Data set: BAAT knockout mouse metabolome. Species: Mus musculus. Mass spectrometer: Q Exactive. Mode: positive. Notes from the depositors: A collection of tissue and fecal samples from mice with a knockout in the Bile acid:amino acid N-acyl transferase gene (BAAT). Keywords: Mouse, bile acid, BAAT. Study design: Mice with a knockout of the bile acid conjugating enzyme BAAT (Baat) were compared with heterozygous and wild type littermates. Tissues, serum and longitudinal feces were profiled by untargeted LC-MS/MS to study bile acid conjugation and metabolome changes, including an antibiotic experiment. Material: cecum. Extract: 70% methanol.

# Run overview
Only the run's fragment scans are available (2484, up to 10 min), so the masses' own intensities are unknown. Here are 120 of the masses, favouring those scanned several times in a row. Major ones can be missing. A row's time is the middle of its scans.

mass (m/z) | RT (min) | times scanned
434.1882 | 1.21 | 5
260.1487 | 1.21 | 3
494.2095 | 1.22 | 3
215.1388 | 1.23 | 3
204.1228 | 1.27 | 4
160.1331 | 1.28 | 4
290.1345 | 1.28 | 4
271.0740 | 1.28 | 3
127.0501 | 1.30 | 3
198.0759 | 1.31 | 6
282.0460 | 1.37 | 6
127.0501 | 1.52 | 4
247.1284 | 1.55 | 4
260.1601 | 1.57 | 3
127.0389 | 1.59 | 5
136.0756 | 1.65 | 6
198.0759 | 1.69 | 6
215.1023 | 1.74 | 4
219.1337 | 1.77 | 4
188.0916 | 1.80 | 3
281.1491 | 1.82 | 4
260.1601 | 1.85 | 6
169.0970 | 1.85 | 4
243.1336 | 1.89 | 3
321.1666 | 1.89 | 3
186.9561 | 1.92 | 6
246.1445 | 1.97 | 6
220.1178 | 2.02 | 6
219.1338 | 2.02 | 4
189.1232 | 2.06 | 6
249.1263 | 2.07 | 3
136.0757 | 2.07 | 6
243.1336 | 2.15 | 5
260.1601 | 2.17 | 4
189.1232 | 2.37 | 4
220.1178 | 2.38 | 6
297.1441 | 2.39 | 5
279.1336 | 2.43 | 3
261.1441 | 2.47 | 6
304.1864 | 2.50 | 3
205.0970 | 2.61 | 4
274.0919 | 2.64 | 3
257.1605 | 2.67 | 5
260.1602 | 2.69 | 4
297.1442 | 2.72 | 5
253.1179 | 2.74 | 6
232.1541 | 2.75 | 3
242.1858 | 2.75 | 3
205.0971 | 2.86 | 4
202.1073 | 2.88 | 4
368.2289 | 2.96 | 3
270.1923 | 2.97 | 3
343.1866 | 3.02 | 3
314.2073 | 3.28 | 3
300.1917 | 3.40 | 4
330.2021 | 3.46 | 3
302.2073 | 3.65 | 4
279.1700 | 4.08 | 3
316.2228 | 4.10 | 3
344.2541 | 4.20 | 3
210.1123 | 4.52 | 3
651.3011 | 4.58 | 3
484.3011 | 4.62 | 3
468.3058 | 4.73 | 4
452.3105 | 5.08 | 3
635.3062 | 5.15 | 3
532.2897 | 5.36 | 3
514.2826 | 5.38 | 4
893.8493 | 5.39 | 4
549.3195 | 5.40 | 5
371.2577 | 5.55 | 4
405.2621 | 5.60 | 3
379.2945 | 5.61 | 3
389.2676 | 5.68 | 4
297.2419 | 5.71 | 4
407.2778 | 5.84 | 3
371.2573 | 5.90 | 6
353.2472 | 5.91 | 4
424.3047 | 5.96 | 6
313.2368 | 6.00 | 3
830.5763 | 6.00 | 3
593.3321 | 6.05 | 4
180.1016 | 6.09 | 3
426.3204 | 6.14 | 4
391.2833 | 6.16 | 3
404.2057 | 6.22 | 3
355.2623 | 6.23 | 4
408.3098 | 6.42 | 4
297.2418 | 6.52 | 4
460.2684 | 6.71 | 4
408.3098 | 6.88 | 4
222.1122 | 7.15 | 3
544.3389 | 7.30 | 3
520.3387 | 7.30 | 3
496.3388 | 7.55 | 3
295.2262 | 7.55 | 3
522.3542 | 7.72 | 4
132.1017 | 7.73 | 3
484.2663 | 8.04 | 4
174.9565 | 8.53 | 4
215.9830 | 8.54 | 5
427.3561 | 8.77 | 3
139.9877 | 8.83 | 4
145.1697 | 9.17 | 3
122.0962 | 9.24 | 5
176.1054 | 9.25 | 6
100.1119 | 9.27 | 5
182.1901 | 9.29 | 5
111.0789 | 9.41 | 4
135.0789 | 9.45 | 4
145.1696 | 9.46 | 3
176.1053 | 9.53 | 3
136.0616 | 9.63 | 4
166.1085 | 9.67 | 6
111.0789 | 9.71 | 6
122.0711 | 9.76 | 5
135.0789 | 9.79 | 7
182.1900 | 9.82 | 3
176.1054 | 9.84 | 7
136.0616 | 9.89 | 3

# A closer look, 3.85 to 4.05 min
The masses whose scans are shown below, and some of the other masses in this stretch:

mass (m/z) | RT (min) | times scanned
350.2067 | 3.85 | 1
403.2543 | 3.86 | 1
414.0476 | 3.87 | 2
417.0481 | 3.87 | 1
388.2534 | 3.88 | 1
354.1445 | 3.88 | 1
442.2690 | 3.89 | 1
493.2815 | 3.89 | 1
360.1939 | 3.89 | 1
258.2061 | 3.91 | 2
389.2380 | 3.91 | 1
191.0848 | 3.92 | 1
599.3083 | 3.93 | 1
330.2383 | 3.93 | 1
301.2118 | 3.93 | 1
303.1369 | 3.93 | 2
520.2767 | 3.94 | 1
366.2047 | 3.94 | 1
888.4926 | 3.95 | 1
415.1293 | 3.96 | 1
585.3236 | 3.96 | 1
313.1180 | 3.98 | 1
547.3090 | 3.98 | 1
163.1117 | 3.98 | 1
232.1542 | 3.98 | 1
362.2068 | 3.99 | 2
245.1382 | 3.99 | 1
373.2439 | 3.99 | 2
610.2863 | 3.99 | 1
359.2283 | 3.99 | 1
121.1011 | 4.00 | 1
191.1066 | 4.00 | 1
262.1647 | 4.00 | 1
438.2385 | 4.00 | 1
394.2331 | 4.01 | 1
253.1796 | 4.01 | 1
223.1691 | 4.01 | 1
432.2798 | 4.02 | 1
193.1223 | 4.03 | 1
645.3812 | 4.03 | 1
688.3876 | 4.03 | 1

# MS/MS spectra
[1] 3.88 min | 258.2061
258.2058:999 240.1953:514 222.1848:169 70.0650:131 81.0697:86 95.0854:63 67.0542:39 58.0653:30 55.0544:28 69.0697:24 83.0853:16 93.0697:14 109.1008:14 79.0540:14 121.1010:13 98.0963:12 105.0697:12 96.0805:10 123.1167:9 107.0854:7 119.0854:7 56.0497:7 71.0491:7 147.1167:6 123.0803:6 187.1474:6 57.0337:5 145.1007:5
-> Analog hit: swainsonine | OC1CN2CCCC(O)C2C1O | [M+H]+ | delta +84.0939 | +C6H12. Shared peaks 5, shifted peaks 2. So [M+H]+ of C14H27NO3. Treat the relationship as a lead only.
Assigned peaks: 67.0542 = C5H7+ | 69.0697 = C5H9+ | 70.0650 = C4H8N+ | 71.0491 = C4H7O+ | 79.0540 = C6H7+ | 81.0697 = C6H9+ | 93.0697 = C7H9+ | 96.0805 = C6H10N+ | 222.1848 = C14H24NO+ (loss of 2 H2O) | 240.1953 = C14H26NO2+ (loss of H2O) | 258.2058 = C14H28NO3+ (precursor)

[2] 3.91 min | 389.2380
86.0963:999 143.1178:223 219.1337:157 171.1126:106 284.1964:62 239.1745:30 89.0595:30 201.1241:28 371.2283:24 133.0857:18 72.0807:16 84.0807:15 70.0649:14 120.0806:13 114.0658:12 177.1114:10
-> C17H33N4O6+; most likely C17H32N4O6 as [M+H]+. No structure assigned. Likely class: Polypeptides.
Assigned peaks: 86.0963 = C5H12N+ | 143.1178 = C7H15N2O+ | 171.1126 = C8H15N2O2+ | 219.1337 = C9H19N2O4+ | 284.1964 = C14H26N3O3+

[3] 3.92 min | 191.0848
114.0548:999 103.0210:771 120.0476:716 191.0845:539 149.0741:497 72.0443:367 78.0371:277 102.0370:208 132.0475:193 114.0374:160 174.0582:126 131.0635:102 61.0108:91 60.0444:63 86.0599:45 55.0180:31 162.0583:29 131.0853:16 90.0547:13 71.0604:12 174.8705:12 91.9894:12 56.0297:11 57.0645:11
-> Ion formula C7H15N2O2S+; adduct and structure open. Likely class: Carboxylic acids and derivatives.
Assigned peaks: 60.0444 = C2H6NO+ | 61.0108 = C2H5S+ | 72.0443 = C3H6NO+ | 78.0371 = C2H8NS+ | 86.0599 = C4H8NO+ | 102.0370 = C4H8NS+ (loss of C3H7NO2) | 103.0210 = C4H7OS+ (loss of C3H8N2O) | 114.0374 = C5H8NS+ (loss of C2H7NO2) | 114.0548 = C5H8NO2+ (loss of C2H7NS) | 120.0476 = C4H10NOS+ (loss of C3H5NO) | 131.0635 = C5H11N2S+ (loss of C2H4O2) | 132.0475 = C5H10NOS+ (loss of C2H5NO) | 149.0741 = C5H13N2OS+ (loss of C2H2O) | 174.0582 = C7H12NO2S+ (loss of NH3) | 191.0845 = C7H15N2O2S+ (precursor)

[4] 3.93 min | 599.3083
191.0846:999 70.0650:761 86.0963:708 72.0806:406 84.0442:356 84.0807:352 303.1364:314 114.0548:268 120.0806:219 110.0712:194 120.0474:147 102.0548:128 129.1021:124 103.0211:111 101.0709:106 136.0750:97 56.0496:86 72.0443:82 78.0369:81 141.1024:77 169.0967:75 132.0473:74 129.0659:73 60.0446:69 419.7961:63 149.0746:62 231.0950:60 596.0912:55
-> Low-mass fragments fit 169.0967 C8H13N2O2+, 141.1024 C7H13N2O+, 129.1021 C6H13N2O+, 129.0659 C5H9N2O2+, 120.0806 C8H10N+, 114.0548 C5H8NO2+, 110.0712 C5H8N3+, 102.0548 C4H8NO2+, 101.0709 C4H9N2O+, 86.0963 C5H12N+, 84.0807 C5H10N+, 84.0442 C4H6NO+, 72.0806 C4H10N+, 72.0443 C3H6NO+, 70.0650 C4H8N+, 60.0446 C2H6NO+, 56.0496 C3H6N+. Commonly read as 120.0806 (phenylalanine immonium), 110.0712 (histidine immonium), 86.0963 (leucine or isoleucine immonium), though other structures fit. No confident formula. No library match.

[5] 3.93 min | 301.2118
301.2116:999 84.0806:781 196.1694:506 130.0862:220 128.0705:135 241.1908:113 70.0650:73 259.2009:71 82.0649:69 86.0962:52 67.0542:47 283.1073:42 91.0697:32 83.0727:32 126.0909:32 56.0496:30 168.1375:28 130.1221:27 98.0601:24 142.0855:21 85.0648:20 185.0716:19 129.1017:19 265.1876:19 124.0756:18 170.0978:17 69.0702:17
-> C15H29N2O4+; most likely C15H28N2O4 as [M+H]+. No structure assigned. Likely class: Carboxylic acids and derivatives.
Possible structures for C15H28N2O4 [M+H]+ (probability): CCCCCCC(=O)NCCCCC(NC(C)=O)C(=O)O (in silico): 0.18 | CCCCCCC(=O)NC(CCCCNC(C)=O)C(=O)O (in silico): 0.04 | none of these: 0.78
Assigned peaks: 67.0542 = C5H7+ | 70.0650 = C4H8N+ | 82.0649 = C5H8N+ | 84.0806 = C5H10N+ | 86.0962 = C5H12N+ | 126.0909 = C7H12NO+ | 128.0705 = C6H10NO2+ | 130.0862 = C6H12NO2+ | 196.1694 = C12H22NO+ | 241.1908 = C13H25N2O2+ (loss of C2H4O2) | 259.2009 = C13H27N2O3+ (loss of C2H2O) | 301.2116 = C15H29N2O4+ (precursor)

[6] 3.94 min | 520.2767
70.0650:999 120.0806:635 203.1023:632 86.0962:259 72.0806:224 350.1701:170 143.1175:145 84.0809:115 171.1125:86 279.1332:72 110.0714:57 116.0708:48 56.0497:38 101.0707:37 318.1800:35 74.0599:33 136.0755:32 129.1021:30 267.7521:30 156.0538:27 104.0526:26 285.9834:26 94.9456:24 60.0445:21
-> C25H38N5O7+; most likely C25H37N5O7 as [M+H]+. No structure assigned. Likely class: Polypeptides.
Possible structures for C25H37N5O7 [M+H]+ (probability): CC(N)C(=O)NC(C(=O)NC(Cc1ccccc1)C(=O)N1CCCC1C(=O)NC(CO)C(=O)O)C(C)C (in silico): 0.14 | none of these: 0.86
Assigned peaks: 70.0650 = C4H8N+ | 72.0806 = C4H10N+ | 84.0809 = C5H10N+ | 86.0962 = C5H12N+ | 110.0714 = C5H8N3+ | 116.0708 = C5H10NO2+ | 120.0806 = C8H10N+ | 143.1175 = C7H15N2O+ | 171.1125 = C8H15N2O2+ | 203.1023 = C8H15N2O4+ | 279.1332 = C14H19N2O4+ | 350.1701 = C17H24N3O5+

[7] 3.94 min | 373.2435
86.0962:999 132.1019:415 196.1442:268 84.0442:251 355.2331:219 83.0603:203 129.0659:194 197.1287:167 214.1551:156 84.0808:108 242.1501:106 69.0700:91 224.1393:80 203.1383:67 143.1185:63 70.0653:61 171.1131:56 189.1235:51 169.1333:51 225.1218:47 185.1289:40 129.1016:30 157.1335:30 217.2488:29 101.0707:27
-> C17H33N4O5+; most likely C17H32N4O5 as [M+H]+. No structure assigned.
Possible structures for C17H32N4O5 [M+H]+ (probability): Gln-Ile-Leu, CCC(C)C(NC(=O)C(N)CCC(N)=O)C(=O)NC(CC(C)C)C(=O)O: 0.08 | Gln-Leu-Ile, CCC(C)C(NC(=O)C(CC(C)C)NC(=O)C(N)CCC(N)=O)C(=O)O: 0.05 | Gln-Leu-Leu, CC(C)CC(NC(=O)C(CC(C)C)NC(=O)C(N)CCC(N)=O)C(=O)O: 0.05 | none of these: 0.82
Assigned peaks: 69.0700 = C5H9+ | 70.0653 = C4H8N+ | 83.0603 = C4H7N2+ | 84.0442 = C4H6NO+ | 84.0808 = C5H10N+ | 86.0962 = C5H12N+ | 129.0659 = C5H9N2O2+ | 132.1019 = C6H14NO2+ | 143.1185 = C7H15N2O+ | 169.1333 = C9H17N2O+ | 171.1131 = C8H15N2O2+ | 189.1235 = C8H17N2O3+ | 196.1442 = C10H18N3O+ | 197.1287 = C10H17N2O2+ | 203.1383 = C9H19N2O3+ | 214.1551 = C10H20N3O2+ | 224.1393 = C11H18N3O2+ | 242.1501 = C11H20N3O3+ | 355.2331 = C17H31N4O4+ (loss of H2O)

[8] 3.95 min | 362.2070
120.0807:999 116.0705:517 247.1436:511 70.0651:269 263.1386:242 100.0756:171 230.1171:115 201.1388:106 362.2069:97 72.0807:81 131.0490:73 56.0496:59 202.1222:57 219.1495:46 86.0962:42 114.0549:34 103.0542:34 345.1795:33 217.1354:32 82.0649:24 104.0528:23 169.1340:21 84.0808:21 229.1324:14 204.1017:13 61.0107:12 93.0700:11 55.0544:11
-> C19H28N3O4+; most likely C19H27N3O4 as [M+H]+. No structure assigned. Likely class: Carboxylic acids and derivatives.
Possible structures for C19H27N3O4 [M+H]+ (probability): NCCCCC(=O)NC(Cc1ccccc1)C(=O)N1CCCC1C(=O)O (in silico): 0.17 | Val-Phe-Pro, CC(C)C(N)C(=O)NC(Cc1ccccc1)C(=O)N1CCCC1C(=O)O: 0.04 | none of these: 0.79
Assigned peaks: 56.0496 = C3H6N+ | 70.0651 = C4H8N+ | 72.0807 = C4H10N+ | 86.0962 = C5H12N+ | 100.0756 = C5H10NO+ | 116.0705 = C5H10NO2+ | 120.0807 = C8H10N+ | 131.0490 = C9H7O+ | 201.1388 = C13H17N2+ | 202.1222 = C13H16NO+ | 219.1495 = C13H19N2O+ | 230.1171 = C14H16NO2+ | 247.1436 = C14H19N2O2+ | 263.1386 = C14H19N2O3+ (loss of C5H9NO) | 362.2069 = C19H28N3O4+ (precursor)

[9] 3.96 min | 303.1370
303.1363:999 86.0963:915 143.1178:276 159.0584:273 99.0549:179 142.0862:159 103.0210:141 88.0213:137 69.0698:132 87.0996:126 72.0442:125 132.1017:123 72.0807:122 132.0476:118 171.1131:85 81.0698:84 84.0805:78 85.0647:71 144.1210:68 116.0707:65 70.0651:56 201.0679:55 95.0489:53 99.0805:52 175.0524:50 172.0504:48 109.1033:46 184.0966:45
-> Ion formula probably C13H23N2O4S+. This scan alone may not settle the call.
Assigned peaks: 69.0698 = C5H9+ | 70.0651 = C4H8N+ | 72.0442 = C3H6NO+ | 72.0807 = C4H10N+ | 81.0698 = C6H9+ | 84.0805 = C5H10N+ | 85.0647 = C5H9O+ | 86.0963 = C5H12N+ | 88.0213 = C3H6NS+ | 95.0489 = C6H7O+ | 99.0549 = C4H7N2O+ | 99.0805 = C6H11O+ | 103.0210 = C4H7OS+ | 116.0707 = C5H10NO2+ | 132.0476 = C5H10NOS+ | 132.1017 = C6H14NO2+ | 142.0862 = C7H12NO2+ | 143.1178 = C7H15N2O+ | 159.0584 = C6H11N2OS+ | 171.1131 = C8H15N2O2+ | 175.0524 = C6H11N2O2S+ | 184.0966 = C9H14NO3+ | 303.1363 = C13H23N2O4S+ (precursor)

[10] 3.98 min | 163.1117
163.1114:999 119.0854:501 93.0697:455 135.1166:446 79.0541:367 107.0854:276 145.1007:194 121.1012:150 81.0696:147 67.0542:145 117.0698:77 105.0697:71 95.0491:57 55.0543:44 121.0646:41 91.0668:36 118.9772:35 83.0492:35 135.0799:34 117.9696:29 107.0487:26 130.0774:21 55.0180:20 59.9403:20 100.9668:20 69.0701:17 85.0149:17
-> Ion formula C11H15O+; adduct and structure open.
Assigned peaks: 55.0180 = C3H3O+ | 55.0543 = C4H7+ | 67.0542 = C5H7+ (loss of C6H8O) | 79.0541 = C6H7+ (loss of C5H8O) | 81.0696 = C6H9+ (loss of C5H6O) | 83.0492 = C5H7O+ (loss of C6H8) | 93.0697 = C7H9+ (loss of C4H6O) | 95.0491 = C6H7O+ (loss of C5H8) | 105.0697 = C8H9+ (loss of C3H6O) | 107.0487 = C7H7O+ (loss of C4H8) | 107.0854 = C8H11+ (loss of C3H4O) | 117.0698 = C9H9+ (loss of C2H6O) | 119.0854 = C9H11+ (loss of C2H4O) | 121.0646 = C8H9O+ (loss of C3H6) | 121.1012 = C9H13+ (loss of C2H2O) | 135.0799 = C9H11O+ (loss of C2H4) | 135.1166 = C10H15+ (loss of CO) | 145.1007 = C11H13+ (loss of H2O) | 163.1114 = C11H15O+ (precursor)

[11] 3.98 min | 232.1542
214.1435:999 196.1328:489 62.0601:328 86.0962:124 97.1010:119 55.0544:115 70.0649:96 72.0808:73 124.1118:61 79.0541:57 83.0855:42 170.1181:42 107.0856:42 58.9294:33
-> Ion formula C11H22NO4+; adduct and structure open. Likely class: Hydroxy acids and derivatives.
Assigned peaks: 55.0544 = C4H7+ | 62.0601 = C2H8NO+ | 70.0649 = C4H8N+ | 72.0808 = C4H10N+ | 79.0541 = C6H7+ | 83.0855 = C6H11+ | 86.0962 = C5H12N+ | 97.1010 = C7H13+ | 107.0856 = C8H11+ | 124.1118 = C8H14N+ | 170.1181 = C9H16NO2+ (loss of C2H6O2) | 196.1328 = C11H18NO2+ (loss of 2 H2O) | 214.1435 = C11H20NO3+ (loss of H2O)

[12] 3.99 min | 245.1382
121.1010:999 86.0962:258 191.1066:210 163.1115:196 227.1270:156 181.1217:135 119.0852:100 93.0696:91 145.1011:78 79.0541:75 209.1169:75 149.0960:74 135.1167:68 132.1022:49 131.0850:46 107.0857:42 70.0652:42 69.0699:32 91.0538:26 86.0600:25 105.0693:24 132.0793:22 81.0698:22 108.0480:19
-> Formula only (level 4): C12H20O5, [M+H]+.
Assigned peaks: 79.0541 = C6H7+ | 93.0696 = C7H9+ | 107.0857 = C8H11+ | 119.0852 = C9H11+ | 121.1010 = C9H13+ | 131.0850 = C10H11+ | 135.1167 = C10H15+ | 145.1011 = C11H13+ | 149.0960 = C10H13O+ | 163.1115 = C11H15O+ | 181.1217 = C11H17O2+ (loss of CH2O2 + H2O) | 191.1066 = C12H15O2+ (loss of 3 H2O) | 209.1169 = C12H17O3+ (loss of 2 H2O) | 227.1270 = C12H19O4+ (loss of H2O)

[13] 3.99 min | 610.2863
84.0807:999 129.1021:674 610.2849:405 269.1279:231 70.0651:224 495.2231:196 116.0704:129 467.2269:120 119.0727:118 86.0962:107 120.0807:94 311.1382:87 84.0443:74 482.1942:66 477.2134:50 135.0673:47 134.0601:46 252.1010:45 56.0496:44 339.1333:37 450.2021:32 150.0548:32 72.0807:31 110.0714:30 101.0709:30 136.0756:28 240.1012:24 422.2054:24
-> C31H40N5O8+; most likely C31H39N5O8 as [M+H]+. No structure assigned. Likely class: Carboxylic acids and derivatives.
Assigned peaks: 56.0496 = C3H6N+ | 70.0651 = C4H8N+ | 84.0443 = C4H6NO+ | 84.0807 = C5H10N+ | 86.0962 = C5H12N+ | 116.0704 = C5H10NO2+ | 119.0727 = C8H9N+• | 120.0807 = C8H10N+ | 129.1021 = C6H13N2O+ | 134.0601 = C8H8NO+ | 252.1010 = C16H14NO2+ | 269.1279 = C16H17N2O2+ | 311.1382 = C18H19N2O3+ | 467.2269 = C25H31N4O5+ | 477.2134 = C26H29N4O5+ | 495.2231 = C26H31N4O6+ | 610.2849 = C31H40N5O8+ (precursor)

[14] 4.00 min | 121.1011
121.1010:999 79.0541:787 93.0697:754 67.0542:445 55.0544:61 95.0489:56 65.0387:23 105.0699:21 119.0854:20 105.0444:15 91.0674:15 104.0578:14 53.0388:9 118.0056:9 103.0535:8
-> Ion formula C9H13+; adduct and structure open.
Assigned peaks: 55.0544 = C4H7+ (loss of C5H6) | 67.0542 = C5H7+ (loss of C4H6) | 79.0541 = C6H7+ (loss of C3H6) | 93.0697 = C7H9+ (loss of C2H4) | 121.1010 = C9H13+ (precursor)

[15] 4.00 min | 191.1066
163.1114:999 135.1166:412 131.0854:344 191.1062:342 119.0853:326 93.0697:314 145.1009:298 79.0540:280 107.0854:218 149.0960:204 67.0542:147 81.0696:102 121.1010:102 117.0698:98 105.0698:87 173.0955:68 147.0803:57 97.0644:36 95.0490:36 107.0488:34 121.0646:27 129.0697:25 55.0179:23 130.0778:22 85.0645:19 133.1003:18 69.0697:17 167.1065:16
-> Ion formula C12H15O2+; adduct and structure open.
Assigned peaks: 67.0542 = C5H7+ | 79.0540 = C6H7+ | 81.0696 = C6H9+ | 93.0697 = C7H9+ (loss of C5H6O2) | 105.0698 = C8H9+ (loss of C4H6O2) | 107.0854 = C8H11+ (loss of C4H4O2) | 117.0698 = C9H9+ (loss of C3H6O2) | 119.0853 = C9H11+ (loss of C3H4O2) | 121.1010 = C9H13+ (loss of C3H2O2) | 131.0854 = C10H11+ (loss of C2H4O2) | 135.1166 = C10H15+ (loss of C2O2) | 145.1009 = C11H13+ (loss of CH2O2) | 147.0803 = C10H11O+ (loss of C2H4O) | 149.0960 = C10H13O+ (loss of C2H2O) | 163.1114 = C11H15O+ (loss of CO) | 173.0955 = C12H13O+ (loss of H2O) | 191.1062 = C12H15O2+ (precursor)

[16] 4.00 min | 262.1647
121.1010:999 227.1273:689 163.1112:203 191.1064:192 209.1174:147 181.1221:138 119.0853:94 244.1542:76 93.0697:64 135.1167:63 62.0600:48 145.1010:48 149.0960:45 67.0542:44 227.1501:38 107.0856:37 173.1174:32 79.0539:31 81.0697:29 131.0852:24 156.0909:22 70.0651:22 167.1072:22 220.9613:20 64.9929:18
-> Elutes with scan 12, and the two masses fit one molecule, C12H20O5, as [M+H]+ there and [M+NH4]+ here. That would make the ion C12H24NO5+.
Assigned peaks: 67.0542 = C5H7+ | 93.0697 = C7H9+ | 119.0853 = C9H11+ | 121.1010 = C9H13+ | 135.1167 = C10H15+ | 145.1010 = C11H13+ | 149.0960 = C10H13O+ | 163.1112 = C11H15O+ | 181.1221 = C11H17O2+ | 191.1064 = C12H15O2+ | 209.1174 = C12H17O3+ (loss of 2 H2O + NH3) | 227.1273 = C12H19O4+ (loss of H2O + NH3) | 244.1542 = C12H22NO4+ (loss of H2O)

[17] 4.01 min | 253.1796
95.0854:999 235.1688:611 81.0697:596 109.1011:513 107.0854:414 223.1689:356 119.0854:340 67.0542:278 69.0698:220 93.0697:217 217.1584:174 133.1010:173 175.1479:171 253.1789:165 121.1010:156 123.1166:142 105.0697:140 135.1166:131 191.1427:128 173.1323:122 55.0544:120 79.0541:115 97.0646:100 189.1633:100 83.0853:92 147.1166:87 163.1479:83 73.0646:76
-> C15H25O3+; most likely C15H24O3 as [M+H]+. No structure assigned.
Assigned peaks: 55.0544 = C4H7+ | 67.0542 = C5H7+ | 69.0698 = C5H9+ | 73.0646 = C4H9O+ | 79.0541 = C6H7+ | 81.0697 = C6H9+ | 83.0853 = C6H11+ | 93.0697 = C7H9+ | 95.0854 = C7H11+ | 97.0646 = C6H9O+ | 105.0697 = C8H9+ | 107.0854 = C8H11+ | 109.1011 = C8H13+ | 119.0854 = C9H11+ | 121.1010 = C9H13+ | 123.1166 = C9H15+ | 133.1010 = C10H13+ | 135.1166 = C10H15+ | 147.1166 = C11H15+ | 163.1479 = C12H19+ (loss of C3H6O3) | 173.1323 = C13H17+ | 175.1479 = C13H19+ (loss of C2H6O3) | 189.1633 = C14H21+ (loss of CH2O2 + H2O) | 191.1427 = C13H19O+ (loss of C2H6O2) | 217.1584 = C15H21O+ (loss of 2 H2O) | 223.1689 = C14H23O2+ (loss of CH2O) | 235.1688 = C15H23O2+ (loss of H2O) | 253.1789 = C15H25O3+ (precursor)

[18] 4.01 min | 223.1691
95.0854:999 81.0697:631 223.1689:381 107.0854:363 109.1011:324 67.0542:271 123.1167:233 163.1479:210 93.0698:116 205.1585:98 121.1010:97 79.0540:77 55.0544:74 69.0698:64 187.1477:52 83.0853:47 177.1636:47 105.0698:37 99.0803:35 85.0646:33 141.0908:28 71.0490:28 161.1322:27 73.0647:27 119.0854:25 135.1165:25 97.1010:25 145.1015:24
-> Ion formula C14H23O2+; adduct and structure open.
Assigned peaks: 55.0544 = C4H7+ | 67.0542 = C5H7+ | 69.0698 = C5H9+ | 79.0540 = C6H7+ | 81.0697 = C6H9+ | 83.0853 = C6H11+ | 93.0698 = C7H9+ | 95.0854 = C7H11+ | 107.0854 = C8H11+ | 109.1011 = C8H13+ | 121.1010 = C9H13+ | 123.1167 = C9H15+ | 163.1479 = C12H19+ (loss of C2H4O2) | 177.1636 = C13H21+ (loss of CH2O2) | 187.1477 = C14H19+ (loss of 2 H2O) | 205.1585 = C14H21O+ (loss of H2O) | 223.1689 = C14H23O2+ (precursor)

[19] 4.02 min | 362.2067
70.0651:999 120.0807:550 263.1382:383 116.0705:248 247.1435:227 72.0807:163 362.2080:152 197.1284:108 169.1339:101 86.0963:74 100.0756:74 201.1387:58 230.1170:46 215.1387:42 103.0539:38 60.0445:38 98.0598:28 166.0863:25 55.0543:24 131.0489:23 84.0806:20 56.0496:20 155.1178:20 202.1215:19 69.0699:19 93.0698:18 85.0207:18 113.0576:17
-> [M+H]+ of C19H27N3O4; probably Val-Phe-Pro, CC(C)C(N)C(=O)NC(Cc1ccccc1)C(=O)N1CCCC1C(=O)O or a near isomer. Likely class: Carboxylic acids and derivatives.
Assigned peaks: 70.0651 = C4H8N+ | 72.0807 = C4H10N+ | 86.0963 = C5H12N+ | 100.0756 = C5H10NO+ | 116.0705 = C5H10NO2+ | 120.0807 = C8H10N+ | 169.1339 = C9H17N2O+ | 197.1284 = C10H17N2O2+ | 201.1387 = C13H17N2+ | 215.1387 = C10H19N2O3+ | 230.1170 = C14H16NO2+ | 247.1435 = C14H19N2O2+ | 263.1382 = C14H19N2O3+ (loss of C5H9NO) | 362.2080 = C19H28N3O4+ (precursor)

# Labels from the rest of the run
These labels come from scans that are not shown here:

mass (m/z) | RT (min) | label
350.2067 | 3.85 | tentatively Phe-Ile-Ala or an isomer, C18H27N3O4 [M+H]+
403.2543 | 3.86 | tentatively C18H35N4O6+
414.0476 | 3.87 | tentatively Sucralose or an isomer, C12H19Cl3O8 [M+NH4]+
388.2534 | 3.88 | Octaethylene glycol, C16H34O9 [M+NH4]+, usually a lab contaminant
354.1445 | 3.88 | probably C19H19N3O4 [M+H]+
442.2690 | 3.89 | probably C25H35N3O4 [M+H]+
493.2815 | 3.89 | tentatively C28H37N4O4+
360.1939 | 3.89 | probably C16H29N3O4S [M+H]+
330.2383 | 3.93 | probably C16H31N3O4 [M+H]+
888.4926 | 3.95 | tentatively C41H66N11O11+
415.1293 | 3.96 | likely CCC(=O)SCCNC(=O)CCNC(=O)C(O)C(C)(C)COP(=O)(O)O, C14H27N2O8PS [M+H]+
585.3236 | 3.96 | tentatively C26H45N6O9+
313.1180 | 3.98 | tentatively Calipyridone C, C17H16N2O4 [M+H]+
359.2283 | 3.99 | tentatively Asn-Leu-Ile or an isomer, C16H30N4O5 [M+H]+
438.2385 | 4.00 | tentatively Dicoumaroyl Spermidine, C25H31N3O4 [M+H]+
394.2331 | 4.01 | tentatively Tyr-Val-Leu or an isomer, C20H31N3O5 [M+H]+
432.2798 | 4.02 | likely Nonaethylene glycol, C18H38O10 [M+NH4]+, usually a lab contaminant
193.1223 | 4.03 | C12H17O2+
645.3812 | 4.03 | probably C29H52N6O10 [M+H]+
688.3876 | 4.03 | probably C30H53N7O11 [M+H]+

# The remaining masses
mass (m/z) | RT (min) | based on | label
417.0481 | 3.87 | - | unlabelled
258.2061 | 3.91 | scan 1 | probably C14H27NO3 [M+H]+
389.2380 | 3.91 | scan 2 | probably C17H32N4O6 [M+H]+
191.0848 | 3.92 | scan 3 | C7H15N2O2S+
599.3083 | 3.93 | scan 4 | unlabelled
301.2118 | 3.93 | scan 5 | probably C15H28N2O4 [M+H]+
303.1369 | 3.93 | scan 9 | tentatively C13H23N2O4S+
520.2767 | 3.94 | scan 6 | probably C25H37N5O7 [M+H]+
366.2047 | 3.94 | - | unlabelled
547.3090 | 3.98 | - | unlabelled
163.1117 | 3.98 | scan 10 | C11H15O+
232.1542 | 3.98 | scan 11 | C11H22NO4+
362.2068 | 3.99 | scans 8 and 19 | likely Val-Phe-Pro or an isomer, C19H27N3O4 [M+H]+
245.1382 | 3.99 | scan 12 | probably C12H20O5 [M+H]+
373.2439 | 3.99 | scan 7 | probably C17H32N4O5 [M+H]+
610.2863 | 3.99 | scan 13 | probably C31H39N5O8 [M+H]+
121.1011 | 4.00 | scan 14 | C9H13+
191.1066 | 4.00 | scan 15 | C12H15O2+
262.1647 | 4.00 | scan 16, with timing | probably [M+NH4]+ of the molecule that gives 245.1382 (C12H20O5)
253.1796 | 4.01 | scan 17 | probably C15H24O3 [M+H]+
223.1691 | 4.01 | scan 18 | C14H23O2+

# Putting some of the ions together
- At 3.99 min, 2 masses probably come from one molecule, C12H20O5: 245.1382 [M+H]+ and 262.1647 [M+NH4]+.